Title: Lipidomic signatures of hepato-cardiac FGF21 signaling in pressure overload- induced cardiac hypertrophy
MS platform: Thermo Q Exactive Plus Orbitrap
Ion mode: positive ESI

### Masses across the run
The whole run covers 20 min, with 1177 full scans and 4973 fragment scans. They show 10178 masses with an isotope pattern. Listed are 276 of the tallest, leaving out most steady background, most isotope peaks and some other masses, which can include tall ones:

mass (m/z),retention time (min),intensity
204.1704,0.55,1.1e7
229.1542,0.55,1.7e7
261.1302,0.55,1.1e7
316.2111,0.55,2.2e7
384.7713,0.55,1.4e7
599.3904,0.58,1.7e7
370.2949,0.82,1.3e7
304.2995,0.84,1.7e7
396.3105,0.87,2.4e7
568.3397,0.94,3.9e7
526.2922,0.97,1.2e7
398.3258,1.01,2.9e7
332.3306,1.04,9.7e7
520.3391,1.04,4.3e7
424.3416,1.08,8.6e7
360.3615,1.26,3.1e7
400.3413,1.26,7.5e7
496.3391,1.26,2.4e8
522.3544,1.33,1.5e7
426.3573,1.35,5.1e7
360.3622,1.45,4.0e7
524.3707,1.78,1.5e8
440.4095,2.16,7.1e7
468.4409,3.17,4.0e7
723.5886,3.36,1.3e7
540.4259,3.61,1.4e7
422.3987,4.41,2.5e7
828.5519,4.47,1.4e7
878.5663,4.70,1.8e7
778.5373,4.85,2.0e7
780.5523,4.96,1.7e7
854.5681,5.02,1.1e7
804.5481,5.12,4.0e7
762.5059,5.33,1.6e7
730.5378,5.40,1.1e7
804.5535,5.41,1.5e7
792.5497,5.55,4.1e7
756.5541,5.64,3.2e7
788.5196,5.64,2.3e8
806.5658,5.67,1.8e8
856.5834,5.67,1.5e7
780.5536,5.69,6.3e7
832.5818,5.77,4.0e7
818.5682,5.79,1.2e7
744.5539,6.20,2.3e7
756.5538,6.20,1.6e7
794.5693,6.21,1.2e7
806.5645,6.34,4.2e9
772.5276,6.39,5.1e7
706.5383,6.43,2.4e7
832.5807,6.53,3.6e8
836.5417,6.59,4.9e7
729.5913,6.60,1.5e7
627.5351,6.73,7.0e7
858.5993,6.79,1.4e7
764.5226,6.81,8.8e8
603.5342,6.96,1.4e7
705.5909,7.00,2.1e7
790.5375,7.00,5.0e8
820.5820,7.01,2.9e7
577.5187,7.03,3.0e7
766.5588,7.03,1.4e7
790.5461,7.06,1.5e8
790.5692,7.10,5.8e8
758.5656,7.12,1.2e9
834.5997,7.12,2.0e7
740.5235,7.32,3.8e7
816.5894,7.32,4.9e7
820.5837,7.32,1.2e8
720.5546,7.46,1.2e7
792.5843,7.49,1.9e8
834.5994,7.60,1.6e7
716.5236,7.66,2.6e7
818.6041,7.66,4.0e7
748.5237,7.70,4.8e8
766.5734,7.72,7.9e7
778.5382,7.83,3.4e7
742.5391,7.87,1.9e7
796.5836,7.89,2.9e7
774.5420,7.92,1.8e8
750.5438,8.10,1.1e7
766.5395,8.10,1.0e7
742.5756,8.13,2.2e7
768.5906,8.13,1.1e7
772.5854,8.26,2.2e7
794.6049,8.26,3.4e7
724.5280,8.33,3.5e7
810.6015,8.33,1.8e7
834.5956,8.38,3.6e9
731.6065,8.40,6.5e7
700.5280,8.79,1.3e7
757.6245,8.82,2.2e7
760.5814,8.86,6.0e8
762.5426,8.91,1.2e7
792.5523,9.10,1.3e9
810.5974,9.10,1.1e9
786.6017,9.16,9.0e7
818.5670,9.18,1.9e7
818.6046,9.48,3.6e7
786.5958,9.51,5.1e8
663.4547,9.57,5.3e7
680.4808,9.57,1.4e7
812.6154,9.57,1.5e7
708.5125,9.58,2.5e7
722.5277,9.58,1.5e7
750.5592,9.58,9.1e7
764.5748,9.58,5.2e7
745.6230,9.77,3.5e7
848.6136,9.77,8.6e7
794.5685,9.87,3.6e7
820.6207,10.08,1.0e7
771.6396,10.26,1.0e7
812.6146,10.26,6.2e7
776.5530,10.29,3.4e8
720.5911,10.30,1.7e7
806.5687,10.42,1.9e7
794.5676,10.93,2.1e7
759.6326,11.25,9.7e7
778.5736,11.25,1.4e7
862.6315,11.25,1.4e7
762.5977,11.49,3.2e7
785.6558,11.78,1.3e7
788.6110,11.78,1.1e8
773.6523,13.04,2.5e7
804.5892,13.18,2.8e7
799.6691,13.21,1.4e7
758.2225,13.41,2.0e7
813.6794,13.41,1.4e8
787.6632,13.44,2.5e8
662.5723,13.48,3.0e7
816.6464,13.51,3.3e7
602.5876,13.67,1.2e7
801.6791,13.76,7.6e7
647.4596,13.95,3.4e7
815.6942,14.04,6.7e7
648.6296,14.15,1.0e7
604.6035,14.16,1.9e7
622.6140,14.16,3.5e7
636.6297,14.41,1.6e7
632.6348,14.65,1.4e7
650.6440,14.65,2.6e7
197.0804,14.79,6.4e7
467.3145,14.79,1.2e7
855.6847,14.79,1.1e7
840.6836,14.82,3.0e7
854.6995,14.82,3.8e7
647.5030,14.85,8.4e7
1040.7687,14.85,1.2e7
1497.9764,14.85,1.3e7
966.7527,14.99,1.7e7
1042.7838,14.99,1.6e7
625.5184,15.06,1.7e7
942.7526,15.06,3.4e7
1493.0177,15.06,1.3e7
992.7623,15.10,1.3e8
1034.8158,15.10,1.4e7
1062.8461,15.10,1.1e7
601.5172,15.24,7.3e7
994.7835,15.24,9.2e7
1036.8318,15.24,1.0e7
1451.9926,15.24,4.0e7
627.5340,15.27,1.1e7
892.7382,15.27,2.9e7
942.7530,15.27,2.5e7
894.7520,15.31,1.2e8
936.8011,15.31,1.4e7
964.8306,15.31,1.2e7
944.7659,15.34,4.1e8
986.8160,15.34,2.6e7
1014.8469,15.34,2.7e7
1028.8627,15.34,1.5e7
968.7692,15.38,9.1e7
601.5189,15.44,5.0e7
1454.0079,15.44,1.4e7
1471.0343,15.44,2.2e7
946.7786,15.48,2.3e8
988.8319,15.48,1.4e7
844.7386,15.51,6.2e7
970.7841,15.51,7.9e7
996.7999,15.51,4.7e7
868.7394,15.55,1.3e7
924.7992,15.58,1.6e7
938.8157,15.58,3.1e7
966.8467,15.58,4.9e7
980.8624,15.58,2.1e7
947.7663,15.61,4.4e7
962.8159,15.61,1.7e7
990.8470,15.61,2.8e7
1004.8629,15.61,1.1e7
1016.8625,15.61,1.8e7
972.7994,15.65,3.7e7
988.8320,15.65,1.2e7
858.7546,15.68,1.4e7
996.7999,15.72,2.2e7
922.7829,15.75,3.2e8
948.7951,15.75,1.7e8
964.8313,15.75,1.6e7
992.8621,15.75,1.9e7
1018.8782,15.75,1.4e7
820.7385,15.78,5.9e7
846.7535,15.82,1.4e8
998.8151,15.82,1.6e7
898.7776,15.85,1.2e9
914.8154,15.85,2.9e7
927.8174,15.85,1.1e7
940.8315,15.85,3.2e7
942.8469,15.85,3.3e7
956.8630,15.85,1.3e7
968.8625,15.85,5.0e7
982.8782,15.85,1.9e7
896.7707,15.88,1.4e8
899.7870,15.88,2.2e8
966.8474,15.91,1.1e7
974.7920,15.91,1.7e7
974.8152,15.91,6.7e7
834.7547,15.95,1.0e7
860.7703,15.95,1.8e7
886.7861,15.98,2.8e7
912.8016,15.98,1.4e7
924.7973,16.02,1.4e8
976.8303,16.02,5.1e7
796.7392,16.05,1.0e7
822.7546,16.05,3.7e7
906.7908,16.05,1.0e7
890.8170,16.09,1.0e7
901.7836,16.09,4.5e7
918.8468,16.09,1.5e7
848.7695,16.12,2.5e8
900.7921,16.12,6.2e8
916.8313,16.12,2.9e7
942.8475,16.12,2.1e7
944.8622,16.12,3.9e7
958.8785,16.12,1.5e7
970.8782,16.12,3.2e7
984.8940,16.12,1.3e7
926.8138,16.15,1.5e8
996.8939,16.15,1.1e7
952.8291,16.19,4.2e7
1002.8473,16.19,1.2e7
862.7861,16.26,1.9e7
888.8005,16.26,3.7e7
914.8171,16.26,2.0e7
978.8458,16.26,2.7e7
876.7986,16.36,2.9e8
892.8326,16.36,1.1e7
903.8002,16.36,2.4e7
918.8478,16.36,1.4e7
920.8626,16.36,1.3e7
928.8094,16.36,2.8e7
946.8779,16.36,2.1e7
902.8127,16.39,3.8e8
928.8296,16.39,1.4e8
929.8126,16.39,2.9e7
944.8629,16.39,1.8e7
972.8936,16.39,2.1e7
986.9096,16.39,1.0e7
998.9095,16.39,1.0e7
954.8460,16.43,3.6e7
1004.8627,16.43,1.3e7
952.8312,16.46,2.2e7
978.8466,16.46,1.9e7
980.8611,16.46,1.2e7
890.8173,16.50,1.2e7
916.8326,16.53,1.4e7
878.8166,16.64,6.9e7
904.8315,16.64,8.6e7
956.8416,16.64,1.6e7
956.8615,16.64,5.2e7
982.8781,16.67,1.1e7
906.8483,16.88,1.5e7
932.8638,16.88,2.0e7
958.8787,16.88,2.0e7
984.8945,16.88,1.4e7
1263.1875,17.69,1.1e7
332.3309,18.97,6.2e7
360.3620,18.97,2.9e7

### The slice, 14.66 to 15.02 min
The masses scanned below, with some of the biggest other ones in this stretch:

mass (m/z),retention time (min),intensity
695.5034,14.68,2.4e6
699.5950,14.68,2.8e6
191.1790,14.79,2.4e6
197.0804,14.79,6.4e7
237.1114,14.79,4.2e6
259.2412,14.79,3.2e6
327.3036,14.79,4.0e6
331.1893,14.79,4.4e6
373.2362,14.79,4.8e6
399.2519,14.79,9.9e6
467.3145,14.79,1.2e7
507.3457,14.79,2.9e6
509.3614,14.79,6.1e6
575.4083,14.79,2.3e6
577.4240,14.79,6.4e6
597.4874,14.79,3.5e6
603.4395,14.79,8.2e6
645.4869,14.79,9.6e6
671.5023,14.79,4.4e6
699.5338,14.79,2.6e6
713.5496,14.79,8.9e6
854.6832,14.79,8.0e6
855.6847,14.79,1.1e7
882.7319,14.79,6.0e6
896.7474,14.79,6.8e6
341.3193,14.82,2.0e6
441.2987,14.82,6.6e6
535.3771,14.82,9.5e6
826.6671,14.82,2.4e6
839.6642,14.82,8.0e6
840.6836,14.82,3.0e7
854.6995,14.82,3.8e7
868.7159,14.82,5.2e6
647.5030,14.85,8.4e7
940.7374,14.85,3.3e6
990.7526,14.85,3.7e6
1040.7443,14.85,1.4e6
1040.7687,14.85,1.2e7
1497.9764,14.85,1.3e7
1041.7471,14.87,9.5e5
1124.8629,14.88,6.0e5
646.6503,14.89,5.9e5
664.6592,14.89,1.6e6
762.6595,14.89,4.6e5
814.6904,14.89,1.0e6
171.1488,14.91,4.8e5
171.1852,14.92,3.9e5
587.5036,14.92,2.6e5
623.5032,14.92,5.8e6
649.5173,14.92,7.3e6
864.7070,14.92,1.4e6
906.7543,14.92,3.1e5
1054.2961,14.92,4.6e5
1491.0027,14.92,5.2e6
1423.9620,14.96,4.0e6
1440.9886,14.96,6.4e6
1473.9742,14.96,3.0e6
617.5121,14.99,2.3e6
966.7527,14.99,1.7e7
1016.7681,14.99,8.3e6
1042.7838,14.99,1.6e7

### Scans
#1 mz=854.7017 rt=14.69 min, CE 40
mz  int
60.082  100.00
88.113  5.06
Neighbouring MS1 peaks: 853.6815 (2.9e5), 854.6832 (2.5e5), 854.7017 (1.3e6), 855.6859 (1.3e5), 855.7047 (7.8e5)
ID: Small ions: 88.113 C5H14N+, 60.082 C3H10N+. No formula scored well. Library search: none.

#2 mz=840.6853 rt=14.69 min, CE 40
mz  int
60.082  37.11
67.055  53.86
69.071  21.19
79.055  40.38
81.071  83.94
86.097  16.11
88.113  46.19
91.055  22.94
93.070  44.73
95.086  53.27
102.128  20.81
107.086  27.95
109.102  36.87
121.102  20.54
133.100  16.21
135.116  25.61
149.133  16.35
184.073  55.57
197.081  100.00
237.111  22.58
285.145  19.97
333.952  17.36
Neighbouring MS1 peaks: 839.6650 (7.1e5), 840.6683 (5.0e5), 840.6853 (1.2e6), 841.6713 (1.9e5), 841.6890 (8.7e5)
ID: Level 4: C49H95NO7P+.
Peak assignments: 197.081 C10H13O4+ | 184.073 C5H15NO4P+ | 149.133 C11H17+ | 121.102 C9H13+ | 109.102 C8H13+ | 107.086 C8H11+ | 102.128 C6H16N+ | 95.086 C7H11+ | 93.070 C7H9+ | 91.055 C7H7+ | 88.113 C5H14N+ | 86.097 C5H12N+ | 81.071 C6H9+ | 79.055 C6H7+ | 69.071 C5H9+ | 67.055 C5H7+ | 60.082 C3H10N+

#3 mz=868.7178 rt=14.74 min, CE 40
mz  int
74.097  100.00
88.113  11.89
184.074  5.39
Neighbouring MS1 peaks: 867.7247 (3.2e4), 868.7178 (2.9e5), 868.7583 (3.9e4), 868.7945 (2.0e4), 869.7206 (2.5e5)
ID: Small ions: 88.113 C5H14N+, 74.097 C4H12N+. No formula scored well. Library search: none.

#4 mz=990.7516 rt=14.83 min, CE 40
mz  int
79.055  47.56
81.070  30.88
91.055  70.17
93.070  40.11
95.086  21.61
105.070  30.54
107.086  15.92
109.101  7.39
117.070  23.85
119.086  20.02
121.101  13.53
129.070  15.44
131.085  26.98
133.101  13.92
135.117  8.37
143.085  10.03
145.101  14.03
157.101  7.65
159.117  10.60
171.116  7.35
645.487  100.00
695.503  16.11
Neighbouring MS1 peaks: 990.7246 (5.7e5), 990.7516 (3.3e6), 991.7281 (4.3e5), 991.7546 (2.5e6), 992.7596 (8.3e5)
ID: Ion C65H100NO6+, likely [M+NH4]+ of C65H96O6; structure open. Likely class: Glycerolipids.
Peak assignments: 695.503 C47H67O4+ | 645.487 C43H65O4+ | 171.116 C13H15+ | 159.117 C12H15+ | 157.101 C12H13+ | 145.101 C11H13+ | 143.085 C11H11+ | 135.117 C10H15+ | 133.101 C10H13+ | 131.085 C10H11+ | 129.070 C10H9+ | 121.101 C9H13+ | 119.086 C9H11+ | 117.070 C9H9+ | 109.101 C8H13+ | 107.086 C8H11+ | 105.070 C8H9+ | 95.086 C7H11+ | 93.070 C7H9+ | 91.055 C7H7+ | 81.070 C6H9+ | 79.055 C6H7+

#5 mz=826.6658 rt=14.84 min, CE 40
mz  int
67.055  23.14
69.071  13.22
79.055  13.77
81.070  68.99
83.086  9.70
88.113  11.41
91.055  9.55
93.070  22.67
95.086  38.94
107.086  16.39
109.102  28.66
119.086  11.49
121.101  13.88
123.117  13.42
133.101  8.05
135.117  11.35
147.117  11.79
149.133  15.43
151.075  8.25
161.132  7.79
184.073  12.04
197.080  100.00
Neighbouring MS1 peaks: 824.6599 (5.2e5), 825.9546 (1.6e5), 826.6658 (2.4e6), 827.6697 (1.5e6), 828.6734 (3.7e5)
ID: Likely the lipid PE 43:1 (C48H94NO8P, [M+H-H2O]+). This scan alone may not settle the call.
Peak assignments: 197.080 C10H13O4+ | 161.132 C12H17+ | 151.075 C9H11O2+ | 149.133 C11H17+ | 147.117 C11H15+ | 135.117 C10H15+ | 133.101 C10H13+ | 123.117 C9H15+ | 121.101 C9H13+ | 119.086 C9H11+ | 109.102 C8H13+ | 107.086 C8H11+ | 95.086 C7H11+ | 93.070 C7H9+ | 91.055 C7H7+ | 88.113 C5H14N+ | 83.086 C6H11+ | 81.070 C6H9+ | 79.055 C6H7+ | 69.071 C5H9+ | 67.055 C5H7+

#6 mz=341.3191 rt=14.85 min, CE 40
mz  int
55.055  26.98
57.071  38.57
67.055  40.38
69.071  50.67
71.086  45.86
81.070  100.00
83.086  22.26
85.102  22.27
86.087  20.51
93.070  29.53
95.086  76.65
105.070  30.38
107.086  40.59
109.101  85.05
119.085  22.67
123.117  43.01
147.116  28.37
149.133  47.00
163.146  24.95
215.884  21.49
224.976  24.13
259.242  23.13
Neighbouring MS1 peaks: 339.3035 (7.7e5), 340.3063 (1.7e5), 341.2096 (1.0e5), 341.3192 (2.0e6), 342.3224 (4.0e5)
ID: Tentative formulas, best first: C25H41+, score 0.81. Under C25H41+: assigned product ions: 259.242 C19H31+, 149.133 C11H17+, 147.116 C11H15+, 123.117 C9H15+, 119.085 C9H11+, 109.101 C8H13+, 107.086 C8H11+, 105.070 C8H9+, 95.086 C7H11+, 93.070 C7H9+, 85.102 C6H13+, 83.086 C6H11+, 81.070 C6H9+, 71.086 C5H11+, 69.071 C5H9+, 67.055 C5H7+, 57.071 C4H9+, 55.055 C4H7+. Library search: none.

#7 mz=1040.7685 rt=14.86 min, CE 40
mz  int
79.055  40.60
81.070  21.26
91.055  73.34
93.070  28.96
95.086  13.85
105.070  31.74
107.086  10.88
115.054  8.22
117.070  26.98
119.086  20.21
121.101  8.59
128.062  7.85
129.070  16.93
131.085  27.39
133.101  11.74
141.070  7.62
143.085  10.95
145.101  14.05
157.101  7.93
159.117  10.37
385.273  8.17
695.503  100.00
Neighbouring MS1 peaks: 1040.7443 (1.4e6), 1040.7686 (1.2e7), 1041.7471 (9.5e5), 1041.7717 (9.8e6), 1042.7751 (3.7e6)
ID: Best ion formula, uncertain: C69H102NO6+.
Peak assignments: 695.503 C47H67O4+ | 385.273 C25H37O3+ | 159.117 C12H15+ | 157.101 C12H13+ | 145.101 C11H13+ | 143.085 C11H11+ | 141.070 C11H9+ | 133.101 C10H13+ | 131.085 C10H11+ | 129.070 C10H9+ | 121.101 C9H13+ | 119.086 C9H11+ | 117.070 C9H9+ | 115.054 C9H7+ | 107.086 C8H11+ | 105.070 C8H9+ | 95.086 C7H11+ | 93.070 C7H9+ | 91.055 C7H7+ | 81.070 C6H9+ | 79.055 C6H7+

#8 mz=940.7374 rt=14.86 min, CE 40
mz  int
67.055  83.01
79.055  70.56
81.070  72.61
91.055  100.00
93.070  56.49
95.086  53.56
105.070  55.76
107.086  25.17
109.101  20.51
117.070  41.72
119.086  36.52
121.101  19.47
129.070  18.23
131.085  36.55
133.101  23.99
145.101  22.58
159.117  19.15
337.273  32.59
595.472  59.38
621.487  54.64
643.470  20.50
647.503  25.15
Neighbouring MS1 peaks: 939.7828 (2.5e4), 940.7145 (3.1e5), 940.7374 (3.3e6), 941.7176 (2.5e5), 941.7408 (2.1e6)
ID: triacylglycerol; TG 58:12; C61H94O6; [M+NH4]+.
Peak assignments: 647.503 C43H67O4+ | 643.470 C43H63O4+ | 621.487 C41H65O4+ | 595.472 C39H63O4+ | 337.273 C21H37O3+ | 159.117 C12H15+ | 145.101 C11H13+ | 133.101 C10H13+ | 131.085 C10H11+ | 129.070 C10H9+ | 121.101 C9H13+ | 119.086 C9H11+ | 117.070 C9H9+ | 109.101 C8H13+ | 107.086 C8H11+ | 105.070 C8H9+ | 95.086 C7H11+ | 93.070 C7H9+ | 91.055 C7H7+ | 81.070 C6H9+ | 79.055 C6H7+ | 67.055 C5H7+

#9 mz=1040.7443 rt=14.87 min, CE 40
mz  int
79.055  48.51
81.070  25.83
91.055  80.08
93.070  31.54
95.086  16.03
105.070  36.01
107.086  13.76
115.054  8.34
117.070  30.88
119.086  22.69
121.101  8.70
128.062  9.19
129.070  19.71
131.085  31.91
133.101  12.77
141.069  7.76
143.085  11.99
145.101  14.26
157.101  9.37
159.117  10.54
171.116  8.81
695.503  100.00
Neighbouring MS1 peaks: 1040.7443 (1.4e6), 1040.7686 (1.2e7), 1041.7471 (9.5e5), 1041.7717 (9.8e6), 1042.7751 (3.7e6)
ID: Small ions: 159.117 C12H15+, 157.101 C12H13+, 145.101 C11H13+, 143.085 C11H11+, 133.101 C10H13+, 131.085 C10H11+, 129.070 C10H9+, 121.101 C9H13+, 119.086 C9H11+, 117.070 C9H9+, 115.054 C9H7+, 107.086 C8H11+, 105.070 C8H9+, 95.086 C7H11+, 93.070 C7H9+, 91.055 C7H7+, 81.070 C6H9+, 79.055 C6H7+. Possible markers: 91.055 (benzyl or tropylium). No formula scored well. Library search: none. The spectrum may be mixed.

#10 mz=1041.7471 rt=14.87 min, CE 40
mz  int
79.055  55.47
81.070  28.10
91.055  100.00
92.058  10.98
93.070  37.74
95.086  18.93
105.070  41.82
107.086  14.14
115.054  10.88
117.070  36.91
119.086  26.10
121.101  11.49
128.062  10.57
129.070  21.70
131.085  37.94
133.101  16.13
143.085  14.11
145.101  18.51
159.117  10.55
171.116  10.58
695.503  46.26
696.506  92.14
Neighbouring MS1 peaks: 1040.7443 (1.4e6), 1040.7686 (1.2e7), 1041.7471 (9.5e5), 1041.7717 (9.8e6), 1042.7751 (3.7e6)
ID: Small ions: 159.117 C12H15+, 145.101 C11H13+, 143.085 C11H11+, 133.101 C10H13+, 131.085 C10H11+, 129.070 C10H9+, 121.101 C9H13+, 119.086 C9H11+, 117.070 C9H9+, 115.054 C9H7+, 107.086 C8H11+, 105.070 C8H9+, 95.086 C7H11+, 93.070 C7H9+, 91.055 C7H7+, 81.070 C6H9+, 79.055 C6H7+. Possible markers: 91.055 (benzyl or tropylium). No formula scored well. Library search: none. The spectrum may be mixed.

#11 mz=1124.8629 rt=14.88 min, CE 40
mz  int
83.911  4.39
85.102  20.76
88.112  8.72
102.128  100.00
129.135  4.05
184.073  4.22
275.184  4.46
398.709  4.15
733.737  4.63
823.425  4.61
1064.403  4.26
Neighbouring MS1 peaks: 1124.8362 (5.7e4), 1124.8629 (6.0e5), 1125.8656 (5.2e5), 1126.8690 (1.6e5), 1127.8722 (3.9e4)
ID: Small ions: 102.128 C6H16N+, 88.112 C5H14N+, 85.102 C6H13+. No formula scored well. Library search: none.

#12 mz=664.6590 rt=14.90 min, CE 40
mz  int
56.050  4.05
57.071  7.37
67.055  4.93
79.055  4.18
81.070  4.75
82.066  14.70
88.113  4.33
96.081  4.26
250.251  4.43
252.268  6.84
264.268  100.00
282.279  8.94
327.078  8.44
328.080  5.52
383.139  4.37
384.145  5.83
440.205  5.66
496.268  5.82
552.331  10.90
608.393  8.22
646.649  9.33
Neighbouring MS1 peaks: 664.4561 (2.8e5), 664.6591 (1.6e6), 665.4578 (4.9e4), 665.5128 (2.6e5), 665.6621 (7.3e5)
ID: Fragments are those of a ceramide. Mass fits Cer 18:1;O2/25:0, C43H85NO3, as [M+H]+.
Peak assignments: 646.649 C43H84NO2+ | 282.279 C18H36NO+ | 264.268 C18H34N+ | 252.268 C17H34N+ | 96.081 C6H10N+ | 88.113 C5H14N+ | 82.066 C5H8N+ | 81.070 C6H9+ | 79.055 C6H7+ | 67.055 C5H7+ | 57.071 C4H9+ | 56.050 C3H6N+

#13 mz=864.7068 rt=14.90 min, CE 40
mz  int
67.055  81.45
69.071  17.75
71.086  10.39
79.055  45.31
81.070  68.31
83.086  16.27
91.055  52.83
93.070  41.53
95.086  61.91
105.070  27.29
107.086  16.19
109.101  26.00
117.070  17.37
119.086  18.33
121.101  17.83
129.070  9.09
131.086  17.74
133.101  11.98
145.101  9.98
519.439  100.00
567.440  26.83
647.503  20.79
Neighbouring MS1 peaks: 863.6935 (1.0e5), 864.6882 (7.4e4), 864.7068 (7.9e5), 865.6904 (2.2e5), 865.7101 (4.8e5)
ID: Level 3: TG 52:8 | C55H90O6 | [M+NH4]+. Sum composition; the individual chains are not resolved.
Peak assignments: 647.503 C43H67O4+ | 567.440 C37H59O4+ | 519.439 C33H59O4+ | 145.101 C11H13+ | 133.101 C10H13+ | 131.086 C10H11+ | 129.070 C10H9+ | 121.101 C9H13+ | 119.086 C9H11+ | 117.070 C9H9+ | 109.101 C8H13+ | 107.086 C8H11+ | 105.070 C8H9+ | 95.086 C7H11+ | 93.070 C7H9+ | 91.055 C7H7+ | 83.086 C6H11+ | 81.070 C6H9+ | 79.055 C6H7+ | 71.086 C5H11+ | 69.071 C5H9+ | 67.055 C5H7+

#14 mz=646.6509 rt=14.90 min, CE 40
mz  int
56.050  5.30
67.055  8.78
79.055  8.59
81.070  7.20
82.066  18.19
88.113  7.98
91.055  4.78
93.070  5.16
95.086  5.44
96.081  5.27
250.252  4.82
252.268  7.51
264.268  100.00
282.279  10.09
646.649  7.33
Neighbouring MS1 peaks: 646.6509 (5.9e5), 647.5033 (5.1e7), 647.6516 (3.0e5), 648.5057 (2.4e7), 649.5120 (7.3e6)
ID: Appears at about the same time as scan 12, and the two masses fit one molecule, C43H85NO3, as [M+H]+ there and [M+H-H2O]+ here. ceramide; Cer 18:1;O2/25:0; C43H85NO3; [M+H-H2O]+. Double-bond positions are not determined.
Peak assignments: 646.649 C43H84NO2+ precursor | 282.279 C18H36NO+ | 264.268 C18H34N+ | 250.252 C17H32N+ | 96.081 C6H10N+ | 95.086 C7H11+ | 93.070 C7H9+ | 91.055 C7H7+ | 88.113 C5H14N+ | 82.066 C5H8N+ | 81.070 C6H9+ | 79.055 C6H7+ | 67.055 C5H7+ | 56.050 C3H6N+

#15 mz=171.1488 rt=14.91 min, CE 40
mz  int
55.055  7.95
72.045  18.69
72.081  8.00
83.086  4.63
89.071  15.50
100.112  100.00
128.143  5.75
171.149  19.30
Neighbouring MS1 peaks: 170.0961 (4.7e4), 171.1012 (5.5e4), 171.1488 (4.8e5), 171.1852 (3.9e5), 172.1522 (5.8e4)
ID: Ion C9H19N2O+, likely [M+H]+ of C9H18N2O; structure open. The spectrum may be mixed.
Peak assignments: 171.149 C9H19N2O+ precursor | 128.143 C8H18N+ | 100.112 C6H14N+ | 89.071 C3H9N2O+ | 83.086 C6H11+ | 72.081 C4H10N+ | 72.045 C3H6NO+ | 55.055 C4H7+

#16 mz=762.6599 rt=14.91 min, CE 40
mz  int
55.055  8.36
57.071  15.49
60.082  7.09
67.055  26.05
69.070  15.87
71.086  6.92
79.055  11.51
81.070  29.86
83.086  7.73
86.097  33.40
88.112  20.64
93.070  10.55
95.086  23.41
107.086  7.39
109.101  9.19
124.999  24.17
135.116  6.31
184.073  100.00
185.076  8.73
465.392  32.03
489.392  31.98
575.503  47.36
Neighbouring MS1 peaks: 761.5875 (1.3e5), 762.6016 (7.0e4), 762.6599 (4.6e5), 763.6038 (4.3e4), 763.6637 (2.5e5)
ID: Level 4: C47H88NO6+.
Peak assignments: 575.503 C37H67O4+ | 135.116 C10H15+ | 109.101 C8H13+ | 107.086 C8H11+ | 95.086 C7H11+ | 93.070 C7H9+ | 88.112 C5H14N+ | 86.097 C5H12N+ | 83.086 C6H11+ | 81.070 C6H9+ | 79.055 C6H7+ | 71.086 C5H11+ | 69.070 C5H9+ | 67.055 C5H7+ | 60.082 C3H10N+ | 57.071 C4H9+ | 55.055 C4H7+

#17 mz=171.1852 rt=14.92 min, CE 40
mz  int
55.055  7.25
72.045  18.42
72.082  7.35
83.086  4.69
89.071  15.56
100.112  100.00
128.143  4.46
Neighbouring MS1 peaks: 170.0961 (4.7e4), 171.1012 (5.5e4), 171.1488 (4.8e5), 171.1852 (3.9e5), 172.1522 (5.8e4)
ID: Ion C10H23N2+, likely [M+H]+ of C10H22N2; structure open. The spectrum may be mixed.
Peak assignments: 128.143 C8H18N+ | 100.112 C6H14N+ | 83.086 C6H11+ | 72.082 C4H10N+ | 55.055 C4H7+

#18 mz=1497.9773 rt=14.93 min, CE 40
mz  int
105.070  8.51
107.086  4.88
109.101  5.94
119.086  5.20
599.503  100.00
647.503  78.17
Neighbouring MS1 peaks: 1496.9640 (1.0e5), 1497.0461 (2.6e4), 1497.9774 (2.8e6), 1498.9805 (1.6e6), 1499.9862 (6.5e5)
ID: Composition C85H143O17P2+; not identified further. Much of the strong signal is not assigned to this ion.

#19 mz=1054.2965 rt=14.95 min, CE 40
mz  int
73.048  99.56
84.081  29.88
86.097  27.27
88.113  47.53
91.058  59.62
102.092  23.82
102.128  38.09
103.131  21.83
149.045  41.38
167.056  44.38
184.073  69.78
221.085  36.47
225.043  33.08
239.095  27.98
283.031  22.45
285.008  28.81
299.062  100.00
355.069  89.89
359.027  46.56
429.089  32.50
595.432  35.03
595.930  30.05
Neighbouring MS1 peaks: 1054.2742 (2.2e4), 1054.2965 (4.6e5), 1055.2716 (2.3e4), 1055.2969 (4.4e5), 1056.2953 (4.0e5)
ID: Small ions: 102.128 C6H16N+, 88.113 C5H14N+, 86.097 C5H12N+, 84.081 C5H10N+. Possible markers: 84.081 (lysine or pipecolate immonium). No formula scored well. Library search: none.

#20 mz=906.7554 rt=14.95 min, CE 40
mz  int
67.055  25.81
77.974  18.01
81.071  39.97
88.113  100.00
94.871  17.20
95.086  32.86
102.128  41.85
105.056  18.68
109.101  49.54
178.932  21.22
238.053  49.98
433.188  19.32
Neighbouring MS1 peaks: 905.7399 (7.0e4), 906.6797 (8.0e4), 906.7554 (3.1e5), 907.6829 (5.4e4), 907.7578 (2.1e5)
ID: Best ion formula, uncertain: C58H100NO6+. This scan alone may not settle the call.
Peak assignments: 109.101 C8H13+ | 105.056 C4H9O3+ | 95.086 C7H11+ | 81.071 C6H9+ | 67.055 C5H7+

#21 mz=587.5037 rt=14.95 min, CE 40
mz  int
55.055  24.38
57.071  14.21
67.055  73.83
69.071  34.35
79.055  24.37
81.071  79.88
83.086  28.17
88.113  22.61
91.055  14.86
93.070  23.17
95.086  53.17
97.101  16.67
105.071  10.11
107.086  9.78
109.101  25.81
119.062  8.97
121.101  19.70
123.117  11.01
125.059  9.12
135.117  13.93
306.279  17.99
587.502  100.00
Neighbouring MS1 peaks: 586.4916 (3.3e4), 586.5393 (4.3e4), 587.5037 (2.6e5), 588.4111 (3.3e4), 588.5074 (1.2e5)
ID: Best ion formula, uncertain: C38H67O4+.
Peak assignments: 587.502 C38H67O4+ precursor | 135.117 C10H15+ | 123.117 C9H15+ | 121.101 C9H13+ | 109.101 C8H13+ | 107.086 C8H11+ | 105.071 C8H9+ | 97.101 C7H13+ | 95.086 C7H11+ | 93.070 C7H9+ | 91.055 C7H7+ | 83.086 C6H11+ | 81.071 C6H9+ | 79.055 C6H7+ | 69.071 C5H9+ | 67.055 C5H7+ | 57.071 C4H9+ | 55.055 C4H7+

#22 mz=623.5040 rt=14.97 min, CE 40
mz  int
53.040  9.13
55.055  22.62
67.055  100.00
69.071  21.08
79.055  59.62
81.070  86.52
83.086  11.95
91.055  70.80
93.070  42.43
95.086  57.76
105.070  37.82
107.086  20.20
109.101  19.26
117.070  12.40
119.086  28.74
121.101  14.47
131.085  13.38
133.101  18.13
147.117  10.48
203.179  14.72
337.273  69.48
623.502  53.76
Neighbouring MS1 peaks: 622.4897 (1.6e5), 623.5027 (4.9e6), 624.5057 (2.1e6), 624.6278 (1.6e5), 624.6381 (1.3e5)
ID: Best ion formula, uncertain: C41H67O4+.
Peak assignments: 623.502 C41H67O4+ precursor | 337.273 C21H37O3+ | 203.179 C15H23+ | 147.117 C11H15+ | 133.101 C10H13+ | 131.085 C10H11+ | 121.101 C9H13+ | 119.086 C9H11+ | 117.070 C9H9+ | 109.101 C8H13+ | 107.086 C8H11+ | 105.070 C8H9+ | 95.086 C7H11+ | 93.070 C7H9+ | 91.055 C7H7+ | 83.086 C6H11+ | 81.070 C6H9+ | 79.055 C6H7+ | 69.071 C5H9+ | 67.055 C5H7+ | 55.055 C4H7+ | 53.040 C4H5+

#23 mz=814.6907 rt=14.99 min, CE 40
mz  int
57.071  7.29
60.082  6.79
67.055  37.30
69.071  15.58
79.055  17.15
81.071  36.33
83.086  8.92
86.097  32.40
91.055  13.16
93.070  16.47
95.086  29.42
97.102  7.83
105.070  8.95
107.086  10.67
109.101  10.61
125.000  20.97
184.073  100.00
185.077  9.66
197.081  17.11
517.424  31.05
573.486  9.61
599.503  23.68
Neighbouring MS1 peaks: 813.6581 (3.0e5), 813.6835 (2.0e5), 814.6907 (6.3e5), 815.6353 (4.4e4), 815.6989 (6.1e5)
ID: The ion is best explained as C51H92NO6+.
Peak assignments: 599.503 C39H67O4+ | 517.424 C33H57O4+ | 197.081 C10H13O4+ | 109.101 C8H13+ | 107.086 C8H11+ | 105.070 C8H9+ | 97.102 C7H13+ | 95.086 C7H11+ | 93.070 C7H9+ | 91.055 C7H7+ | 86.097 C5H12N+ | 83.086 C6H11+ | 81.071 C6H9+ | 79.055 C6H7+ | 69.071 C5H9+ | 67.055 C5H7+ | 60.082 C3H10N+ | 57.071 C4H9+

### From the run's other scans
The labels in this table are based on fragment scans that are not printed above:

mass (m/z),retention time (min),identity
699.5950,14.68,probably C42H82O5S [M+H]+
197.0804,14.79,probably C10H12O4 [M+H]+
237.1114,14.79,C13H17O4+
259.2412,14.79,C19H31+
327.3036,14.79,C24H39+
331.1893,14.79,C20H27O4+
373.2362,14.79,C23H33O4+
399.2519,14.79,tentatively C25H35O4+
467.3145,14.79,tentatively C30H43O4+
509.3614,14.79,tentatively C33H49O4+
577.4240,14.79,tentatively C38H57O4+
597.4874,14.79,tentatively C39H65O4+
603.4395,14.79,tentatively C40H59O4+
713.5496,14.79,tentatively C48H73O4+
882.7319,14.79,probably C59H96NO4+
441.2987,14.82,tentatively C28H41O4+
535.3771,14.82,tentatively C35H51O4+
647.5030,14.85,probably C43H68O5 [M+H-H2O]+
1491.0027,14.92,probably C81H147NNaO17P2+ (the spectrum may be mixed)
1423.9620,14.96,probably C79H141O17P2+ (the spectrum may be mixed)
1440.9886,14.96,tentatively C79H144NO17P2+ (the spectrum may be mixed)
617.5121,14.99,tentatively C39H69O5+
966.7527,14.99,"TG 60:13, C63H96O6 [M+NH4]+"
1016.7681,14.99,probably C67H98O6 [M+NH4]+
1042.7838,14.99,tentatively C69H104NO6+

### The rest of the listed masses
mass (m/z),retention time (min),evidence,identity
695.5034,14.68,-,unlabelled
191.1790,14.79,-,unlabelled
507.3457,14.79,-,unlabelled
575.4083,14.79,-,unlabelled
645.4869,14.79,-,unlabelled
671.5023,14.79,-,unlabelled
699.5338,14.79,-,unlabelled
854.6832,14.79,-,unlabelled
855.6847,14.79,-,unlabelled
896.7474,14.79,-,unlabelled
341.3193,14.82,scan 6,unlabelled
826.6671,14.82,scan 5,"likely PE 43:1, C48H94NO8P [M+H-H2O]+"
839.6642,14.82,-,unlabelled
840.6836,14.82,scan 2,C49H95NO7P+
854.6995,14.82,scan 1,unlabelled
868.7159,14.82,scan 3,unlabelled
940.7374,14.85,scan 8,"TG 58:12, C61H94O6 [M+NH4]+"
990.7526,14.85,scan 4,probably C65H96O6 [M+NH4]+
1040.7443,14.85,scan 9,unlabelled
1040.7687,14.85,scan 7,tentatively C69H102NO6+
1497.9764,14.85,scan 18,probably C85H143O17P2+ (the spectrum may be mixed)
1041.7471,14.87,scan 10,unlabelled
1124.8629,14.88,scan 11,unlabelled
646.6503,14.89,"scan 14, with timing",probably [M+H-H2O]+ of the molecule that gives 664.6592 (Cer 18:1;O2/25:0)
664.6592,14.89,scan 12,"Cer 18:1;O2/25:0, C43H85NO3 [M+H]+"
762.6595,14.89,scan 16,C47H88NO6+
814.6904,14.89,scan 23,C51H92NO6+
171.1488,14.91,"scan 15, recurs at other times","probably C9H18N2O [M+H]+ (the spectrum may be mixed) (perhaps background, or a peak's tail)"
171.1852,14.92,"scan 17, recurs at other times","probably C10H22N2 [M+H]+ (the spectrum may be mixed) (perhaps background, or a peak's tail)"
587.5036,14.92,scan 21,tentatively C38H67O4+
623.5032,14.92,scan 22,tentatively C41H67O4+
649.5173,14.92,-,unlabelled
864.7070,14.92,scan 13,"TG 52:8, C55H90O6 [M+NH4]+"
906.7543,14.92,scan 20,tentatively C58H100NO6+
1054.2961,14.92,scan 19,unlabelled
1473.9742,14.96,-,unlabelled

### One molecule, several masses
- At 14.89 min, 2 masses probably come from one molecule, Cer 18:1;O2/25:0 (C43H85NO3): 664.6592 [M+H]+ and 646.6503 [M+H-H2O]+.